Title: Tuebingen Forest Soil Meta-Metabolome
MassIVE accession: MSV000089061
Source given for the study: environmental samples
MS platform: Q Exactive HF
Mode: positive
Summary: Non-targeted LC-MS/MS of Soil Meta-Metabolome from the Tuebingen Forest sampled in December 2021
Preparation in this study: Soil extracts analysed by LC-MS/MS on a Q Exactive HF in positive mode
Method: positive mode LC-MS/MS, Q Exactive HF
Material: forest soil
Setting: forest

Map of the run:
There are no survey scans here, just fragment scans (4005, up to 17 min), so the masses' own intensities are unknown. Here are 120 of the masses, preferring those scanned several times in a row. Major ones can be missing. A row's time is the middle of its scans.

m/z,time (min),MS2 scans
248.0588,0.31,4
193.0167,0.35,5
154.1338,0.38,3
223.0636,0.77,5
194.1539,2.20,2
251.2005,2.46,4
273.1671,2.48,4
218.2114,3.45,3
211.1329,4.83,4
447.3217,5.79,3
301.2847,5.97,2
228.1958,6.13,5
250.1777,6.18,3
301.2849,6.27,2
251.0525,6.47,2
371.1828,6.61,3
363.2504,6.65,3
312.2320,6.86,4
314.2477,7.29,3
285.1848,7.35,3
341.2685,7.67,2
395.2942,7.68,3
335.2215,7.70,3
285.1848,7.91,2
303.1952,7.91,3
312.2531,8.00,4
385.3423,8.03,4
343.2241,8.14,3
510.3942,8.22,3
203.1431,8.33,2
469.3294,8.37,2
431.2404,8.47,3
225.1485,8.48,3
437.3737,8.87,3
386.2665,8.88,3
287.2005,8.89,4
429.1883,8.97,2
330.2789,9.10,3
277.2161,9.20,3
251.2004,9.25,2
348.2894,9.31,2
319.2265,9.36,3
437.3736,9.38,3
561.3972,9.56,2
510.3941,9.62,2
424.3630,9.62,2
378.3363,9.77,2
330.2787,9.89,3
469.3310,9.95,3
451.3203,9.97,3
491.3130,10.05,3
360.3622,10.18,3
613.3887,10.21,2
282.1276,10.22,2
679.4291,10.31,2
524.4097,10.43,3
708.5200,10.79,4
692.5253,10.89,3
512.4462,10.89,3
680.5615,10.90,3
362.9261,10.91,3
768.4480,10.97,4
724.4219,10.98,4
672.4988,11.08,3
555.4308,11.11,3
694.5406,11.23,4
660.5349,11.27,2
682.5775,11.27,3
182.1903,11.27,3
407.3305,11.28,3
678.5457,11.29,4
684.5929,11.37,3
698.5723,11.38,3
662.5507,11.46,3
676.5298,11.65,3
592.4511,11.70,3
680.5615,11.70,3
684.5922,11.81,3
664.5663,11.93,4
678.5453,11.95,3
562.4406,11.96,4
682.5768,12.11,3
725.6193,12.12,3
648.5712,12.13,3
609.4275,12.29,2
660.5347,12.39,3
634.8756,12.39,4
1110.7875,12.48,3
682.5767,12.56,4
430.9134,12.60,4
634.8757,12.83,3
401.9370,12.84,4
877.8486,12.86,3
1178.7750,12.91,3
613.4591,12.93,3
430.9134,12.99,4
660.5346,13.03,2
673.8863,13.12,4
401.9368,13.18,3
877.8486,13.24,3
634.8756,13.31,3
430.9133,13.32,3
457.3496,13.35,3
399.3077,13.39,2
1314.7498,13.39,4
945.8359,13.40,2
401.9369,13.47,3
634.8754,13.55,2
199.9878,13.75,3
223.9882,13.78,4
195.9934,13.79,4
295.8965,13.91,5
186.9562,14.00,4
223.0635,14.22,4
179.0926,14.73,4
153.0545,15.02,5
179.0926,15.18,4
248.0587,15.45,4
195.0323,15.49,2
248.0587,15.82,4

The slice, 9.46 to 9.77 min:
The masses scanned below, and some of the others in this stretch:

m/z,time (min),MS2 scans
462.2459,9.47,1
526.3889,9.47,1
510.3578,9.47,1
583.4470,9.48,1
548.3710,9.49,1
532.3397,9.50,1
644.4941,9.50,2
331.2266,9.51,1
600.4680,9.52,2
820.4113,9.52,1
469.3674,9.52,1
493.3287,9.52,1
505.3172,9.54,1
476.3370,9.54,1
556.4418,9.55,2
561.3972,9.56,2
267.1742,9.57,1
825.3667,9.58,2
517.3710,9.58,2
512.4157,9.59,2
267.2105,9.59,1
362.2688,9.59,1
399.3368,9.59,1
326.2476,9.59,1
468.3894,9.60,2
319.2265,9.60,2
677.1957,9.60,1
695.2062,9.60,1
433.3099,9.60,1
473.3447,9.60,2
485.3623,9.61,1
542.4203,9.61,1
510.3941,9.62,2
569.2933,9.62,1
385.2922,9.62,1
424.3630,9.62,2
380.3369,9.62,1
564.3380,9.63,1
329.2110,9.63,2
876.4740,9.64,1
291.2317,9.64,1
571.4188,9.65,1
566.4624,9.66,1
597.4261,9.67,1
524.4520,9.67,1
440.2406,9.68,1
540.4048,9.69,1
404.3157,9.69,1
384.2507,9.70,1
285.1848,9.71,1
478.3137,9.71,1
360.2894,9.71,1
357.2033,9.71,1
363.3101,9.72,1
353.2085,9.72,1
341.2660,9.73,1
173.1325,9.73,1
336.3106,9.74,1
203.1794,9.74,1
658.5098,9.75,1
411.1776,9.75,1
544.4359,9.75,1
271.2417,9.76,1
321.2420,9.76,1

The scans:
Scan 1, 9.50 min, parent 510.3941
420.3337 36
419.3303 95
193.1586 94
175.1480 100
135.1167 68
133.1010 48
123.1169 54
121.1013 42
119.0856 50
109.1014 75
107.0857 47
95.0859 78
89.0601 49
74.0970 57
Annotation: Ion formula C33H52NO3+; adduct and structure open. This ion alone may not settle the call. Confidence 0.94.

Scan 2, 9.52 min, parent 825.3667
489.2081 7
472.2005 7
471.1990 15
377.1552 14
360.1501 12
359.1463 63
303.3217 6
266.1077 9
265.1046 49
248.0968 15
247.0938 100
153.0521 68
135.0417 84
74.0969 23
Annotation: Small ions: 74.0969 C4H12N+.

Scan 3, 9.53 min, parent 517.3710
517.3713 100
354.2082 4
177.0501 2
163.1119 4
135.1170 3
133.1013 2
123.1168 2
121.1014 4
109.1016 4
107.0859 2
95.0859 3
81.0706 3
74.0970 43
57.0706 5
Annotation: Ion formula probably C26H54NaO8+. This ion alone may not settle the call.

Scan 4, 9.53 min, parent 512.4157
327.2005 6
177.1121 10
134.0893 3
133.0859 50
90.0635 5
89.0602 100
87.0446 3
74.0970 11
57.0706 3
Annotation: [M+NH4]+ of C26H54O8; a weak lead is Dodecylheptaglycol, CCCCCCCCCCCCOCCOCCOCCOCCOCCOCCOCCO or something close to it. Confidence 0.58.

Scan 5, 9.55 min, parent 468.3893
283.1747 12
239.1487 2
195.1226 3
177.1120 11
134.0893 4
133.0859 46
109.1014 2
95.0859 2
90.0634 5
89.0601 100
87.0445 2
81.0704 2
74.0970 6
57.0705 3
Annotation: C24H54NO7+; most likely C24H50O7 as [M+NH4]+. No structure assigned. Confidence 0.81.
Candidates for C24H50O7 [M+NH4]+, with the chance of each:
- Hexaethylene glycol monododecyl ether, CCCCCCCCCCCCOCCOCCOCCOCCOCCOCCO, p=38%
- CCCCCCCCCCC(C)OCCOCCOCCOCCOCCOCCO (in silico), p=5%
- none of these, p=57%

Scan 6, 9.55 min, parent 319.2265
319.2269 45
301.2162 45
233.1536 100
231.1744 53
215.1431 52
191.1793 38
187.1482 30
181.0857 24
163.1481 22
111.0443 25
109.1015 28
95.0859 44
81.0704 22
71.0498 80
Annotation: Ion formula C20H31O3+; adduct and structure open. Confidence 1.00.

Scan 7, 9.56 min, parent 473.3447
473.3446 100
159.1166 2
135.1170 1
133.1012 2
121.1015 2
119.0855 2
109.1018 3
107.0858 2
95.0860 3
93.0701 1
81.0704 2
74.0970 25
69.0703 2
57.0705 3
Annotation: Comes out with scan 5, and the two masses fit one molecule, C24H50O7, as [M+NH4]+ there and [M+Na]+ here. From this scan alone: Small ions: 109.1018 C8H13+, 107.0858 C8H11+, 95.0860 C7H11+, 81.0704 C6H9+, 69.0703 C5H9+.

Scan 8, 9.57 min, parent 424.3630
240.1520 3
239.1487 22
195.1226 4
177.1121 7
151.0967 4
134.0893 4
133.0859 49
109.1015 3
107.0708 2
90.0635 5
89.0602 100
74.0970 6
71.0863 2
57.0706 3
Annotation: [M+NH4]+ of C22H46O6; probably Laureth-5, CCCCCCCCCCCCOCCOCCOCCOCCOCCO or a near isomer. Confidence 0.77.
Candidates for C22H46O6 [M+NH4]+, with the chance of each:
- Laureth-5, CCCCCCCCCCCCOCCOCCOCCOCCOCCO, p=48%
- CCCCCCCCCCC(C)OCCOCCOCCOCCOCCO, p=17%
- CCCCCCCCCC(CC)OCCOCCOCCOCCOCCO, p=9%
- CCCCCCCC(CCCC)OCCOCCOCCOCCOCCO, p=4%
- none of these, p=22%

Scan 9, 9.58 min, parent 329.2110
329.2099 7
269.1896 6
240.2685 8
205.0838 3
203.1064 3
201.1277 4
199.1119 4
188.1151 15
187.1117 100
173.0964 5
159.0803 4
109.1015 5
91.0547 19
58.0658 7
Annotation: C21H29O3+; most likely C21H28O3 as [M+H]+. No structure assigned. Confidence 0.94.
Candidates for C21H28O3 [M+H]+, with the chance of each:
- methyl 7-oxodehydroabietate, COC(=O)C1(C)CCCC2(C)c3ccc(C(C)C)cc3C(=O)CC12, p=17%
- COC(=O)C1(C)CCCC2(C)c3cc(O)c(C(C)C)cc3C=CC12, p=5%
- none of these, p=78%

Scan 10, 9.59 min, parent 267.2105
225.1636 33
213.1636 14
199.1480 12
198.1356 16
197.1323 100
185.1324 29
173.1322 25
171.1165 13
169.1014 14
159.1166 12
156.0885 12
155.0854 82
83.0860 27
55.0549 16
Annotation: Ion formula C20H27+; adduct and structure open. Confidence 0.99.
Candidates, with the chance of each:
- CC(C)=CCCc1c(C)ccc2cc(C(C)C)ccc12 as [M+H]+ (in silico), p=8%
- 7-Dehydroabietanone, CC(C)c1ccc2c(c1)C(=O)CC1C(C)(C)CCCC21C as [M+H-H2O]+, p=4%
- none of these, p=88%

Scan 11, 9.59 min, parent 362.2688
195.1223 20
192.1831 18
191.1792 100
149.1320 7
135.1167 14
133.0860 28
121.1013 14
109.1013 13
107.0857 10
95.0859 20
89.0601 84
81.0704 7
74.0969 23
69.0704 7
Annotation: Ion formula C22H36NO3+; adduct and structure open. Confidence 0.98.

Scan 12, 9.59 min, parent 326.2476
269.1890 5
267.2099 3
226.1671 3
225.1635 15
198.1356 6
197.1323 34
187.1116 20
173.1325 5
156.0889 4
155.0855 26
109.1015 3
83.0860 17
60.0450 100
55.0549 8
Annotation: Ion formula probably C22H32NO+. Confidence 0.78.

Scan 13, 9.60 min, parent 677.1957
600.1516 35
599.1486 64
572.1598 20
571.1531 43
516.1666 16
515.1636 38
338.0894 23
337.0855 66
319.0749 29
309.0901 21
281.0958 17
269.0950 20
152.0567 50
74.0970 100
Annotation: Losses from the precursor: C6H6 to 599.1486.

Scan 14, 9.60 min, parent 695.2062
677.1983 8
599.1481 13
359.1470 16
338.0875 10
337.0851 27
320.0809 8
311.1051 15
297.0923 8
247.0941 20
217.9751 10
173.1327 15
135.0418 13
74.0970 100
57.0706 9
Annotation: Small ions: 173.1327 C13H17+, 74.0970 C4H12N+.

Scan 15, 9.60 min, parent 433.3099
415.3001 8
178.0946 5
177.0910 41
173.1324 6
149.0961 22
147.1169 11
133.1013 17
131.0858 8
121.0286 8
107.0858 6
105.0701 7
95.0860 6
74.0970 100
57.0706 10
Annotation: Ion formula probably C30H41O2+. Some main peaks are unassigned, so the spectrum may be mixed.

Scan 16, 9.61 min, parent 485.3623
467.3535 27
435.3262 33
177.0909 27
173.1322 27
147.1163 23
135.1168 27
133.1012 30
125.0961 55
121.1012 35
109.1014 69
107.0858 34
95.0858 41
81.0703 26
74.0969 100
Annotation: Losses from the precursor: H2O to 467.3535. Ion formula C31H49O4+; adduct and structure open. Confidence 1.00.

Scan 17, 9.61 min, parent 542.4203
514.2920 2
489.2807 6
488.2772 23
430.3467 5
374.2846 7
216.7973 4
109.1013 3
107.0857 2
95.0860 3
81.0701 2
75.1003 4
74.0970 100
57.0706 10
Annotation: Ion formula C34H56NO4+; adduct and structure open. Confidence 0.99.

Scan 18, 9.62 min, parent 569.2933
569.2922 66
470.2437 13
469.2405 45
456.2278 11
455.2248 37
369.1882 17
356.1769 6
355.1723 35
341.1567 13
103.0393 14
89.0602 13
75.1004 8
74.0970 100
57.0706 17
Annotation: C27H46NaO11+; most likely C27H46O11 as [M+Na]+. No structure assigned. This ion alone may not settle the call. Confidence 0.72.

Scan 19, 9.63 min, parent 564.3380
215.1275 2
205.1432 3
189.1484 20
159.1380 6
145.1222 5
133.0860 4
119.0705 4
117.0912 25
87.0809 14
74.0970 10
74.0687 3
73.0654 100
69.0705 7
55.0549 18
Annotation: Comes out with scan 18, and the two masses fit one molecule, C27H46O11, as [M+Na]+ there and [M+NH4]+ here. So this ion is probably C27H50NO11+.

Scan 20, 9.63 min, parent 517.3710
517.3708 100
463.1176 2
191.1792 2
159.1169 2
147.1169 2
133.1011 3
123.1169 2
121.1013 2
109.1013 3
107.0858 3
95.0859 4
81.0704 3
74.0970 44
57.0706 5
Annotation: Ion formula probably C26H54NaO8+. This ion alone may not settle the call.

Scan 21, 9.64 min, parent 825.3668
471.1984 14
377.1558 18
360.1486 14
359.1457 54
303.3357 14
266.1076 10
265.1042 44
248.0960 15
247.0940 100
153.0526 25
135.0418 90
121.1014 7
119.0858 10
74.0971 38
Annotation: Small ions: 119.0858 C9H11+.

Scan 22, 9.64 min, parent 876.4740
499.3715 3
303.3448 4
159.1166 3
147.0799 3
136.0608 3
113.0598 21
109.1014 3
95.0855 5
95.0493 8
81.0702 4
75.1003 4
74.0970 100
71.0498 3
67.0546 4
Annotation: Small ions: 113.0598 C6H9O2+, 95.0493 C6H7O+.

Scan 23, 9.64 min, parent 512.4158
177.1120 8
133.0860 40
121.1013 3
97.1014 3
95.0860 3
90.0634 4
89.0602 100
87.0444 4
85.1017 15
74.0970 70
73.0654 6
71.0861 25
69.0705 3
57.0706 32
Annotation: Ion formula probably C26H58NO8+. Confidence 0.89.

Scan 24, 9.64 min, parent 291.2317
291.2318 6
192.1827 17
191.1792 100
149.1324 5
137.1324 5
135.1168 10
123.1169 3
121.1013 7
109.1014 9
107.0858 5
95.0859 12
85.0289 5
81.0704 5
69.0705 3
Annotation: Ion formula C19H31O2+; adduct and structure open. Confidence 0.99.
Candidates for C19H30O2 [M+H]+, with the chance of each:
- C=C1CCC2C(C)(C)CCCC2(C)C1CC(=O)C=COC, p=10%
- none of these, p=90%

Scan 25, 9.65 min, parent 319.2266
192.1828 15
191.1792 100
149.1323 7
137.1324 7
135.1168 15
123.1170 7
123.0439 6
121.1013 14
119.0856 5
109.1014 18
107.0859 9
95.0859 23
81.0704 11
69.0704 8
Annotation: Ion formula C20H31O3+; adduct and structure open. Confidence 1.00.

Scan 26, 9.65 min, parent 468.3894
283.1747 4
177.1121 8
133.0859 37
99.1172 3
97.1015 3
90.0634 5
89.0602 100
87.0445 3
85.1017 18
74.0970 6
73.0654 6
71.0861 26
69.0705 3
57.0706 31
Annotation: [M+NH4]+ of C24H50O7; a weak lead is Hexaethylene glycol monododecyl ether, CCCCCCCCCCCCOCCOCCOCCOCCOCCOCCO or something close to it. Confidence 0.55. Likely class: Organooxygen compounds.

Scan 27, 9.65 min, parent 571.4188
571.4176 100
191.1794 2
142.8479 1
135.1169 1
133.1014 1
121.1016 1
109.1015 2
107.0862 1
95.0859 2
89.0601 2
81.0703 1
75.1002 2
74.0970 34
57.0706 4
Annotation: Ion formula probably C30H60NaO8+. This spectrum alone may not be enough to confirm it.

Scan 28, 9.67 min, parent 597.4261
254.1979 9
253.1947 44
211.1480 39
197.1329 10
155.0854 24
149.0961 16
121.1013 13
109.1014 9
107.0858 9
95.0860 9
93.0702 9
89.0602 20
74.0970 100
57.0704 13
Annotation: Small ions: 155.0854 C12H11+, 149.0961 C10H13O+, 109.1014 C8H13+, 89.0602 C4H9O2+, 74.0970 C4H12N+. Often a marker: 89.0602 (polyethylene glycol unit); isomers are possible. Ranked ion formulas (unconfirmed): C36H57N2O5+, score 0.73.

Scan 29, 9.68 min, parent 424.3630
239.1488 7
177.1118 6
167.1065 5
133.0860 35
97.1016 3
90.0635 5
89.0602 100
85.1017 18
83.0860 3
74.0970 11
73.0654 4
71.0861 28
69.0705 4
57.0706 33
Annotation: [M+NH4]+ of C22H46O6; a weak lead is Laureth-5, CCCCCCCCCCCCOCCOCCOCCOCCOCCO or something close to it. Confidence 0.68.

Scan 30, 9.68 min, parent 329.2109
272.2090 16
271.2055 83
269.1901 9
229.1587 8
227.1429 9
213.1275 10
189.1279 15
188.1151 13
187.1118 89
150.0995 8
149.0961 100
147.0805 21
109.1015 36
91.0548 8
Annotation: C21H29O3+; most likely C21H28O3 as [M+H]+. No structure assigned. Confidence 0.85.
Candidates for C21H28O3 [M+H]+, with the chance of each:
- methyl 7-oxodehydroabietate, COC(=O)C1(C)CCCC2(C)c3ccc(C(C)C)cc3C(=O)CC12, p=10%
- Triptohairic acid, COc1cc2c(cc1C(C)C)CCC1C(C)=C(C(=O)O)CCC21C, p=3%
- none of these, p=87%

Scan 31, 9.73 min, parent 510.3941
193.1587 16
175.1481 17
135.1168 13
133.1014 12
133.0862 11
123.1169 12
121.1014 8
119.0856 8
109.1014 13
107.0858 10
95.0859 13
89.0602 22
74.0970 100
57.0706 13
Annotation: Ion formula probably C33H52NO3+. Confidence 0.79.

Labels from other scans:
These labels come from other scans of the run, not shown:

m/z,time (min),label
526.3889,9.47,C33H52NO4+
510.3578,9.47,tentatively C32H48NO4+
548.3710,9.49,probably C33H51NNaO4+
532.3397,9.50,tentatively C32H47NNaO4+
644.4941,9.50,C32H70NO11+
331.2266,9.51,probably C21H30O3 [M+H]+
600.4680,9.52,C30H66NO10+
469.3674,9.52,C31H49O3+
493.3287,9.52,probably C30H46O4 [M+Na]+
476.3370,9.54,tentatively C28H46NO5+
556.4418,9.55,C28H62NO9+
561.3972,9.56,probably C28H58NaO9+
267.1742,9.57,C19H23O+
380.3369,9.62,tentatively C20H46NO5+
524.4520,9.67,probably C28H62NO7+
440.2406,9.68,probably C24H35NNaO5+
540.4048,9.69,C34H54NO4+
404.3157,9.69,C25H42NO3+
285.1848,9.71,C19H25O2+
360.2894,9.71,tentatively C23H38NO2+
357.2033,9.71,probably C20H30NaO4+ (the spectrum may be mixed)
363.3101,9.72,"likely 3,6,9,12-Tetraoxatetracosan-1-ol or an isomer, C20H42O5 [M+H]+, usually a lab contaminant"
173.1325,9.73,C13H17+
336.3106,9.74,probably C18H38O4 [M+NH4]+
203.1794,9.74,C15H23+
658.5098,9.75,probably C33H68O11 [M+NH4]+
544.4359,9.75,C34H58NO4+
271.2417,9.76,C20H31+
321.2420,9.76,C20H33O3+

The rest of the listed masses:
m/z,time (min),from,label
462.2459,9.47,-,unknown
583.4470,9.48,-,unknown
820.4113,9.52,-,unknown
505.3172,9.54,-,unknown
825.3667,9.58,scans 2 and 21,unknown
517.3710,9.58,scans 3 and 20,tentatively C26H54NaO8+
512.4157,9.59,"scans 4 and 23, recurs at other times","tentatively Dodecylheptaglycol or an isomer, C26H54O8 [M+NH4]+, usually a lab contaminant (perhaps background, or a peak's tail)"
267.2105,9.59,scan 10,C20H27+
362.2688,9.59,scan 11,C22H36NO3+
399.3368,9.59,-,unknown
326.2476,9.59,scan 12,tentatively C22H32NO+
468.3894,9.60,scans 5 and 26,"tentatively Hexaethylene glycol monododecyl ether or an isomer, C24H50O7 [M+NH4]+, usually a lab contaminant"
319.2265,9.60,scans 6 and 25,C20H31O3+
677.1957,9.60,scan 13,unknown
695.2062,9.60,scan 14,unknown
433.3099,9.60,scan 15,tentatively C30H41O2+ (the spectrum may be mixed)
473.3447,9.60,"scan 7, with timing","probably [M+Na]+ of the molecule that gives 468.3894 (tentatively Hexaethylene glycol monododecyl ether or an isomer), usually a lab contaminant"
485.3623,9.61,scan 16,C31H49O4+
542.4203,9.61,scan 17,C34H56NO4+
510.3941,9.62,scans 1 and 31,probably C33H52NO3+
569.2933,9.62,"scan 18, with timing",probably [M+Na]+ of the molecule that gives 564.3380 (C27H46O11)
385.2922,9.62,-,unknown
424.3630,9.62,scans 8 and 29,"likely Laureth-5 or an isomer, C22H46O6 [M+NH4]+, usually a lab contaminant"
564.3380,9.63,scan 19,probably C27H46O11 [M+NH4]+
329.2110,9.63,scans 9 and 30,probably C21H28O3 [M+H]+
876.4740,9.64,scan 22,unknown
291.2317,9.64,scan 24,C19H31O2+
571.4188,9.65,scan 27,tentatively C30H60NaO8+
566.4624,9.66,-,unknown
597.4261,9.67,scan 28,unknown
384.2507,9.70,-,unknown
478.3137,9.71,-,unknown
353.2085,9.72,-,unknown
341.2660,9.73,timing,probably [M+Na]+ of the molecule that gives 336.3106 (C18H38O4)
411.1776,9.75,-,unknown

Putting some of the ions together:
- At 9.60 min, 2 masses probably come from one molecule, tentatively Hexaethylene glycol monododecyl ether or an isomer (C24H50O7), usually a lab contaminant: 468.3894 [M+NH4]+ and 473.3447 [M+Na]+.
- At 9.63 min, 2 masses probably come from one molecule, C27H46O11: 564.3380 [M+NH4]+ and 569.2933 [M+Na]+.
- At 9.74 min, 2 masses probably come from one molecule, C18H38O4: 336.3106 [M+NH4]+ and 341.2660 [M+Na]+.